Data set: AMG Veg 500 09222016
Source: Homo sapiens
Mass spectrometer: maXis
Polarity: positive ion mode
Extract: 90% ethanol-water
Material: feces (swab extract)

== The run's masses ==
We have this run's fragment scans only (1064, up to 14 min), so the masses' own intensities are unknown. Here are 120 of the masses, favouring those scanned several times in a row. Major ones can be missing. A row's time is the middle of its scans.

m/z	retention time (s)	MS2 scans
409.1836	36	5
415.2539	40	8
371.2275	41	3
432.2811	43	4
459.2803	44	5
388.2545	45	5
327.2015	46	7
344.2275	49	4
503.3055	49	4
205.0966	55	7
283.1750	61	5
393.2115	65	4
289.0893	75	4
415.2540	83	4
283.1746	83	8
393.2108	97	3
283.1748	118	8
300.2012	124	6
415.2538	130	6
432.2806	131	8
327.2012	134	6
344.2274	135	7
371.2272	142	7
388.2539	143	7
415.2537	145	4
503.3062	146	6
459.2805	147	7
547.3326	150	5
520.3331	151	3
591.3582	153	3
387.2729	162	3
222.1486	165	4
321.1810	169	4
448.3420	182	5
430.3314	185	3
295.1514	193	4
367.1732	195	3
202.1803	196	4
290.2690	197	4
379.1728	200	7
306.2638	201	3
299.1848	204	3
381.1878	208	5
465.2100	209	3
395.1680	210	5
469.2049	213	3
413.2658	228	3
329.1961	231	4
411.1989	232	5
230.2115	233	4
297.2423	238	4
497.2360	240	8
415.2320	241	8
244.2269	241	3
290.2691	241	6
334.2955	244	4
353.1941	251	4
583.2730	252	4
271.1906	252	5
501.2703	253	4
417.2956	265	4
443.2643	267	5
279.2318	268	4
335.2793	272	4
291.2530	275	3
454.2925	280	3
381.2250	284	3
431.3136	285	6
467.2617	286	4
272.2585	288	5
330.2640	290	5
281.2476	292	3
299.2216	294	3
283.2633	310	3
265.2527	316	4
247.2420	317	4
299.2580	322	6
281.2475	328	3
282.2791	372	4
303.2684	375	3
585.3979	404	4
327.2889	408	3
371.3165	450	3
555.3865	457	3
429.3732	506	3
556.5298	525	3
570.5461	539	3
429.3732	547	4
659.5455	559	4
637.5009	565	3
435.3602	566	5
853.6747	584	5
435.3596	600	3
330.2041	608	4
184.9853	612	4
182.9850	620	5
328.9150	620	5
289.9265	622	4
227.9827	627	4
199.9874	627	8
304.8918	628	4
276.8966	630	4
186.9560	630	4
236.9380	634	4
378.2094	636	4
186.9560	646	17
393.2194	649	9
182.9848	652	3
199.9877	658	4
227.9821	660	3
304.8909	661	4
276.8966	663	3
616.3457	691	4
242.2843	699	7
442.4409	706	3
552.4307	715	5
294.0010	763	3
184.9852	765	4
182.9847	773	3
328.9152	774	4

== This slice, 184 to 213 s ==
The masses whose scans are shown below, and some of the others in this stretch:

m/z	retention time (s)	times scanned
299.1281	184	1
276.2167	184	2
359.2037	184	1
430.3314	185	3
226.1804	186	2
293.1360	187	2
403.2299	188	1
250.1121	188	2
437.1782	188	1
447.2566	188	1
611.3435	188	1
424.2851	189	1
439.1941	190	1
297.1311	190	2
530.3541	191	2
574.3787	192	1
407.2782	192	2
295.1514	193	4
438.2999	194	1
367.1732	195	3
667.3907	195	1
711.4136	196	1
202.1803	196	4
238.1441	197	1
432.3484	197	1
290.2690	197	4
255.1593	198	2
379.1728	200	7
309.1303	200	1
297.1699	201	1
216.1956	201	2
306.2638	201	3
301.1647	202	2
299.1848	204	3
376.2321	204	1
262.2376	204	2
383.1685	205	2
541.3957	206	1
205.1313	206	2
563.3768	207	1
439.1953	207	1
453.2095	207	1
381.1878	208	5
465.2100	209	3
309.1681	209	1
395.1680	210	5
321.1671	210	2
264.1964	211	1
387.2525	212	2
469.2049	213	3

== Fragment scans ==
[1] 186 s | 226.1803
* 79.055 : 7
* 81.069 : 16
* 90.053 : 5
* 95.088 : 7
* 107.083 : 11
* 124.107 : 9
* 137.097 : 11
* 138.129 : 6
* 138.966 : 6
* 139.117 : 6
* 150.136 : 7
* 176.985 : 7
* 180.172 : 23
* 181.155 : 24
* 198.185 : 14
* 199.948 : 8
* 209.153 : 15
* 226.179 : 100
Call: Best ion formula, uncertain: C13H24NO2+.

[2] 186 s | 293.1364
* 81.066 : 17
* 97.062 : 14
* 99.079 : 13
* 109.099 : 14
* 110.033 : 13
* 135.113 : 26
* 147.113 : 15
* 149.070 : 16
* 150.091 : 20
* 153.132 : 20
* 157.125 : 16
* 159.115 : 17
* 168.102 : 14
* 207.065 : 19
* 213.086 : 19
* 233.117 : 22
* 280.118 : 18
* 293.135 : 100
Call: Best ion formula, uncertain: C14H22NaO5+. This scan alone may not settle the call.

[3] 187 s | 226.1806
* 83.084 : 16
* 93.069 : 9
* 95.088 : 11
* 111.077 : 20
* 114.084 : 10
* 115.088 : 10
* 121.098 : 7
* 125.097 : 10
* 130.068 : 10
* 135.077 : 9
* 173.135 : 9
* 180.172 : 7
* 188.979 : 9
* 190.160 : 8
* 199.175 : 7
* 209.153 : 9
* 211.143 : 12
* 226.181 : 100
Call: Best ion formula, uncertain: C13H24NO2+. This scan alone may not settle the call.

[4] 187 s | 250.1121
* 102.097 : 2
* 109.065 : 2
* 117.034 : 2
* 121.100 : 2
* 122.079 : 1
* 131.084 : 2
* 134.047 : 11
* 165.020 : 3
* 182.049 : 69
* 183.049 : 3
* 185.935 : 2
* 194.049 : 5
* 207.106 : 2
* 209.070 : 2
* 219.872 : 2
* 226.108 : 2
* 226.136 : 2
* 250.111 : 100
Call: Best ion formula, uncertain: C11H16N5S+. This scan alone may not settle the call. Estimated probability 0.70.
Ranked candidates for C11H15N5S [M+H]+: N-(3-methylbut-2-enyl)-2-methylsulfanyl-7H-purin-6-amine, CSc1nc(NCC=C(C)C)c2[nH]cnc2n1 (0.26) | none of these (0.74)
Peak formulas, by exact mass: 182.049 = C6H8N5S+ (C5H8 lost) | 194.049 = C7H8N5S+ (C4H8 lost) | 250.111 = C11H16N5S+ (precursor)

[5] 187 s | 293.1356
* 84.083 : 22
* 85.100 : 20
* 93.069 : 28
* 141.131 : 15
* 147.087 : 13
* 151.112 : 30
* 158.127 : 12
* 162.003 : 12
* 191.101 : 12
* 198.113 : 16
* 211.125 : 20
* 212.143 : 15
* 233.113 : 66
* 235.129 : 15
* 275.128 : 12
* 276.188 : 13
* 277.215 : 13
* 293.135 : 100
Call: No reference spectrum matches. Tentative formulas, best first: C12H17N6O3+ 0.35. Mass differences fit C2H4O2 to 233.113. Small ions: 158.127 C7H16N3O+, 151.112 C10H15O+, 93.069 C7H9+.

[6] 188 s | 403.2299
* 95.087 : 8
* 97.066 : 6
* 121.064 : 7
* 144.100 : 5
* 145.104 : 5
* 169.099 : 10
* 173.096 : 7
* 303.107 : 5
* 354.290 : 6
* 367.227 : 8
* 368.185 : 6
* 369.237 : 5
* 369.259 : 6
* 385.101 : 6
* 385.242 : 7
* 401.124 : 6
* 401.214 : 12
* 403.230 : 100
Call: Best ion formula, uncertain: C24H35O3S+.

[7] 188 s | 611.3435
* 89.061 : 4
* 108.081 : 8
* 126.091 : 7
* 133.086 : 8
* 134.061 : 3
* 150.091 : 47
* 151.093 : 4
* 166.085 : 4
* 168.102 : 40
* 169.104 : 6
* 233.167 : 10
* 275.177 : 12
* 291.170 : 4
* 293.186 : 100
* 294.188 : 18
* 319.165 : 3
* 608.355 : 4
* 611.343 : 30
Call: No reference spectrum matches. No formula scored well. Small ions: 168.102 C9H14NO2+, 150.091 C9H12NO+, 126.091 C7H12NO+.

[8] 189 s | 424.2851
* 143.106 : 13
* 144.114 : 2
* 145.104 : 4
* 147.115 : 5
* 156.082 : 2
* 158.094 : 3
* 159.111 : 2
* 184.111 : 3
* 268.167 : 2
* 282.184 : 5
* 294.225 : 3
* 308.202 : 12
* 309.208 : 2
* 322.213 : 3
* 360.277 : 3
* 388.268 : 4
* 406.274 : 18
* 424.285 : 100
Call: Best ion formula, uncertain: C27H38NO3+.

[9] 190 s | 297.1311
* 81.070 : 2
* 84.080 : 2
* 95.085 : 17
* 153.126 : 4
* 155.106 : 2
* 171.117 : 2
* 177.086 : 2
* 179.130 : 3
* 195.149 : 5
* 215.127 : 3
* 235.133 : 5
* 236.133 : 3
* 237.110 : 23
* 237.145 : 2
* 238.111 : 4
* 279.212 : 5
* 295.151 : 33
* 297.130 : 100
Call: The ion is C13H22NaO6+. This scan alone may not settle the call.

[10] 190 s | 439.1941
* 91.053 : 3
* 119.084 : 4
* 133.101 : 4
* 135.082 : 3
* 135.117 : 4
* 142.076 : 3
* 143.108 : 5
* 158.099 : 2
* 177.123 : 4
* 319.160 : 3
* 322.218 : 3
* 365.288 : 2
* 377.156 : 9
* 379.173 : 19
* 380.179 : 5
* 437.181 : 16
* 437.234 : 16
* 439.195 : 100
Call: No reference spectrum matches. No formula scored well. Mass differences fit C2H4O2 to 379.173. Small ions: 133.101 C10H13+, 91.053 C7H7+.

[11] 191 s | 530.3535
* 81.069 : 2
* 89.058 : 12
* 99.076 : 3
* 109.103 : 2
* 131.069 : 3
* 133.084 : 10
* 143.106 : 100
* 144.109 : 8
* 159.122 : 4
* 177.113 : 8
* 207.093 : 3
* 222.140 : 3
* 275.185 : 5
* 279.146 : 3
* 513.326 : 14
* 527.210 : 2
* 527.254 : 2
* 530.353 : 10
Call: Tentatively CCCCCC(=O)OCCOCCOCCOCCOCCOCCOCCOCCOCCO (C24H48O11, [M+NH4]+). This scan alone may not settle the call. Estimated probability 0.62.
Ranked candidates for C24H48O11 [M+NH4]+: CCCCCC(=O)OCCOCCOCCOCCOCCOCCOCCOCCOCCO (0.62) | none of these (0.38)
Peak formulas, by exact mass: 143.106 = C8H15O2+ | 275.185 = C14H27O5+ | 513.326 = C24H49O11+ (NH3 lost) | 530.353 = C24H52NO11+ (precursor)

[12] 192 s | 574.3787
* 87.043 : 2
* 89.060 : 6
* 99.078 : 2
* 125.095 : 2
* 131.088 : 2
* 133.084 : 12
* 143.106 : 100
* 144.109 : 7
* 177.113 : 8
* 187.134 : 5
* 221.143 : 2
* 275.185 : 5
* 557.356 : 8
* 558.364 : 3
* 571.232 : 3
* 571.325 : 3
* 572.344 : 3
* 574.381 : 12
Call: Tentatively CCCCCC(=O)OCCOCCOCCOCCOCCOCCOCCOCCOCCOCCO (C26H52O12, [M+NH4]+). Estimated probability 0.65. Class: Fatty Acyls. This scan alone may not settle the call.
Ranked candidates for C26H52O12 [M+NH4]+: CCCCCC(=O)OCCOCCOCCOCCOCCOCCOCCOCCOCCOCCO (0.65) | CCC(C)(C)C(=O)OCCOCCOCCOCCOCCOCCOCCOCCOCCOCCO (0.03) | none of these (0.32)
Peak formulas, by exact mass: 89.060 = C4H9O2+ | 143.106 = C8H15O2+ | 275.185 = C14H27O5+ | 574.381 = C26H56NO12+ (precursor)

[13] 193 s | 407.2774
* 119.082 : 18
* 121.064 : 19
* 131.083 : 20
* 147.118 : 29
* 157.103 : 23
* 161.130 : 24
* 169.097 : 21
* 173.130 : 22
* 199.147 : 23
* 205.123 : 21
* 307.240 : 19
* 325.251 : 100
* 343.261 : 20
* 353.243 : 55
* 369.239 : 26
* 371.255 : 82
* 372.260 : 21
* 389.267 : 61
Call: The ion is C24H39O5+.

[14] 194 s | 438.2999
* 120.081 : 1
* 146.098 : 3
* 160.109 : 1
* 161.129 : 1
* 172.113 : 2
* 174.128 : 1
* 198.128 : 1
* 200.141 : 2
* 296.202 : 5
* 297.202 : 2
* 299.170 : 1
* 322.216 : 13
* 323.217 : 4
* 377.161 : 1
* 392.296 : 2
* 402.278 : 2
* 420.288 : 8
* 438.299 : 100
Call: Best ion formula, uncertain: C28H40NO3+. Estimated probability 0.79.
Peak formulas, by exact mass: 120.081 = C8H10N+ | 322.216 = C22H28NO+ | 402.278 = C28H36NO+ (2 H2O lost) | 420.288 = C28H38NO2+ (H2O lost) | 438.299 = C28H40NO3+ (precursor)

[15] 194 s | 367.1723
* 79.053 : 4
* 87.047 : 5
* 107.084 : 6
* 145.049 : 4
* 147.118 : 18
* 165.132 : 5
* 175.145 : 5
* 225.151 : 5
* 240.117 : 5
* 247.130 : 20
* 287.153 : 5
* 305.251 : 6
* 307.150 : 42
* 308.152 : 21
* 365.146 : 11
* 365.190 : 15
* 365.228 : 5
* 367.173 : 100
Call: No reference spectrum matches. No formula scored well. Mass differences fit C2H4O2 to 307.150. Small ions: 107.084 C8H11+, 79.053 C6H7+.

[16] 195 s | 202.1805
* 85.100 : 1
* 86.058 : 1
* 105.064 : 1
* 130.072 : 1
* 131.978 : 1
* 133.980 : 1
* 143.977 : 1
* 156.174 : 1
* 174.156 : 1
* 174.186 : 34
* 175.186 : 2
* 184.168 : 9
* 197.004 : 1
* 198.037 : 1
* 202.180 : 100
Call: The ion is C11H24NO2+. This scan alone may not settle the call.

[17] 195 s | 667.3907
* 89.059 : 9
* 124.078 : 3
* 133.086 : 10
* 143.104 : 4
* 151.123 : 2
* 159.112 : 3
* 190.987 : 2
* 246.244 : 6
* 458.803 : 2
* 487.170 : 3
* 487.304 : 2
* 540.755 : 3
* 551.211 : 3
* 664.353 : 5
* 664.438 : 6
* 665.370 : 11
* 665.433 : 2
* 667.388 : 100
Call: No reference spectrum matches. No formula scored well. Small ions: 159.112 C7H15N2O2+, 151.123 C9H15N2+, 89.059 C4H9O2+. Often a marker: 89.059 (polyethylene glycol unit); isomers are possible.

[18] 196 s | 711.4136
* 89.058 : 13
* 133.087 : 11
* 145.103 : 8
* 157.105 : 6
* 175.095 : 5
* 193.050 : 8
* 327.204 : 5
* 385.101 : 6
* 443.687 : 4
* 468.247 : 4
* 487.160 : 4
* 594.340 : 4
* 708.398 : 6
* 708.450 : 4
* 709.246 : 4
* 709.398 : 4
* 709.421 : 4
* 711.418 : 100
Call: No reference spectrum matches. No formula scored well.

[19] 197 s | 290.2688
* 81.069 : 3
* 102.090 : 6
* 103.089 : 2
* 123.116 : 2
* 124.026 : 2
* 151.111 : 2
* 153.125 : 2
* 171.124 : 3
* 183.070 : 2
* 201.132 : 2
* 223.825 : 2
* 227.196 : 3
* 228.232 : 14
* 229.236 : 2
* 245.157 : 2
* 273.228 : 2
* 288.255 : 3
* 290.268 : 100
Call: Best ion formula, uncertain: C16H36NO3+.

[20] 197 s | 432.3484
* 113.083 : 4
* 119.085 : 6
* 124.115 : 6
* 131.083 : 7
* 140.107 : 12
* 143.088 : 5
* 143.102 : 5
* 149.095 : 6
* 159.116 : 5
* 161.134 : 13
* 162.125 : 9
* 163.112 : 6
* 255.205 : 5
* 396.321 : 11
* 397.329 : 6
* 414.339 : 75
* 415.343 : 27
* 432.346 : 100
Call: Best ion formula, uncertain: C27H46NO3+. This scan alone may not settle the call.

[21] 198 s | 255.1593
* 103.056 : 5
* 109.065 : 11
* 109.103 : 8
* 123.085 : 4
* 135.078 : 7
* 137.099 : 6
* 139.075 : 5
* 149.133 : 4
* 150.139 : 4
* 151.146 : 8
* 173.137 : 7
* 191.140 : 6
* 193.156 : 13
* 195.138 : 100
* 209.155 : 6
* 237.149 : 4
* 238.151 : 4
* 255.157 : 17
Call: Best ion formula, uncertain: C14H23O4+.

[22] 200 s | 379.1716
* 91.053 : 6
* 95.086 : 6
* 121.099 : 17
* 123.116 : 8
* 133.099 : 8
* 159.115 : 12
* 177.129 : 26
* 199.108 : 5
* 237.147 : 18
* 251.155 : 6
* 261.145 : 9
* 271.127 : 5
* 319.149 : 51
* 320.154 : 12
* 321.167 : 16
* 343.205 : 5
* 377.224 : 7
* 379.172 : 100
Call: Best ion formula, uncertain: C18H28NaO7+. Estimated probability 0.53.
Peak formulas, by exact mass: 91.053 = C7H7+ | 95.086 = C7H11+ | 123.116 = C9H15+ | 199.108 = C12H16NaO+ | 237.147 = C14H21O3+ | 261.145 = C14H22NaO3+ | 319.149 = C16H24NaO5+ (C2H4O2 lost) | 379.172 = C18H28NaO7+ (precursor)

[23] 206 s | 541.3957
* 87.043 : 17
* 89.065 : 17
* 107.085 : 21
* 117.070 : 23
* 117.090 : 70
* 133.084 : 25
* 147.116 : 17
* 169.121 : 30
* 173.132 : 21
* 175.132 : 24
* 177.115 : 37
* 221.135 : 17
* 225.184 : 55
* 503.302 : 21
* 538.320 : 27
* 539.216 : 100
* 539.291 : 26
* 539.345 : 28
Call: Best ion formula, uncertain: C27H57O10+. This scan alone may not settle the call. Much of the strong signal is not assigned to this ion.

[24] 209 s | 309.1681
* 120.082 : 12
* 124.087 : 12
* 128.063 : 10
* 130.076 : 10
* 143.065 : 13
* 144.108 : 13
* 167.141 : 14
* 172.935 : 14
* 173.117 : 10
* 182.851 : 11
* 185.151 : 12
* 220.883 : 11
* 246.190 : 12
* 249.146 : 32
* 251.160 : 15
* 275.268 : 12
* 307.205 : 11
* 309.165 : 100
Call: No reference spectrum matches. No formula scored well. Mass differences fit C2H4O2 to 249.146. Small ions: 173.117 C9H17O3+.

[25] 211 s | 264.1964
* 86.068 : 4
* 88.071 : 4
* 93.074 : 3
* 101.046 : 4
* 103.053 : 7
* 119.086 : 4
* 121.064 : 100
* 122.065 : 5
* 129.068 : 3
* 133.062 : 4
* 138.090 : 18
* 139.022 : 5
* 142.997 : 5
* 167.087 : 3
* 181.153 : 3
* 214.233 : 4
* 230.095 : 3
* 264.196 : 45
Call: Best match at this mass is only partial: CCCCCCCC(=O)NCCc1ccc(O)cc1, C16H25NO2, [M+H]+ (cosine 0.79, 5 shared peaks). Tentative formulas, best first: C16H26NO2+ 0.41. Small ions: 103.053 C8H7+.

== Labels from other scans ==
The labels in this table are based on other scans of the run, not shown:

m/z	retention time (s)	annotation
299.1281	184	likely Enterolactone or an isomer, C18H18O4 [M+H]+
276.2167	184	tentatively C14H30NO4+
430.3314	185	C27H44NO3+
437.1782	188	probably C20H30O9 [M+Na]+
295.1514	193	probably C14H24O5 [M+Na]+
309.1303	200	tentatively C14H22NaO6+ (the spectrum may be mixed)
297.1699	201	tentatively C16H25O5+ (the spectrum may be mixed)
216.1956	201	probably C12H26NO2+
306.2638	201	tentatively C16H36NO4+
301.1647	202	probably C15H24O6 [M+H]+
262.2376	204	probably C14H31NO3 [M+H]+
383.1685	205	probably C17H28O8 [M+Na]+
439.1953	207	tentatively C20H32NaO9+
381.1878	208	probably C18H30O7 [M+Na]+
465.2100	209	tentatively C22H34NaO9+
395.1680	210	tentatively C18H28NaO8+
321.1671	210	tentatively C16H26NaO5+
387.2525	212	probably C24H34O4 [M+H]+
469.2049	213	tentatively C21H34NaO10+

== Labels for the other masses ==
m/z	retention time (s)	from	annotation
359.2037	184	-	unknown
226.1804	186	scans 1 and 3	tentatively C13H24NO2+
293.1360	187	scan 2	tentatively C14H22NaO5+
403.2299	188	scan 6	tentatively C24H35O3S+
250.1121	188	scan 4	tentatively C11H16N5S+
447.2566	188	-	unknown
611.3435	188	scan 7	unknown
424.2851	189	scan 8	tentatively C27H38NO3+
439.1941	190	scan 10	unknown
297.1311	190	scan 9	probably C13H22NaO6+
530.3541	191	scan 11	tentatively CCCCCC(=O)OCCOCCOCCOCCOCCOCCOCCOCCOCCO, C24H48O11 [M+NH4]+, usually a lab contaminant
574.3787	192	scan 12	tentatively CCCCCC(=O)OCCOCCOCCOCCOCCOCCOCCOCCOCCOCCO, C26H52O12 [M+NH4]+, usually a lab contaminant
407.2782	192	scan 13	probably C24H39O5+
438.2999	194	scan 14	tentatively C28H40NO3+
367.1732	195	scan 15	unknown
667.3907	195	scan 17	unknown
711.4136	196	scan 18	unknown
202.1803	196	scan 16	probably C11H24NO2+
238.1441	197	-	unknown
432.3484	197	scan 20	tentatively C27H46NO3+
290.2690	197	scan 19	tentatively C16H36NO3+
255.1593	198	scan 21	tentatively C14H23O4+
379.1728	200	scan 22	tentatively C18H28NaO7+
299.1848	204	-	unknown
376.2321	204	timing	probably [M+NH4]+ of the molecule that gives 381.1878 (C18H30O7)
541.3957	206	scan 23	tentatively C27H57O10+ (the spectrum may be mixed)
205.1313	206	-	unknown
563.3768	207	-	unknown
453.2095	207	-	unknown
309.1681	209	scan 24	unknown
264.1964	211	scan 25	unknown

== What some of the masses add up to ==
- At 208 s, 2 masses probably come from one molecule, C18H30O7: 381.1878 [M+Na]+ and 376.2321 [M+NH4]+.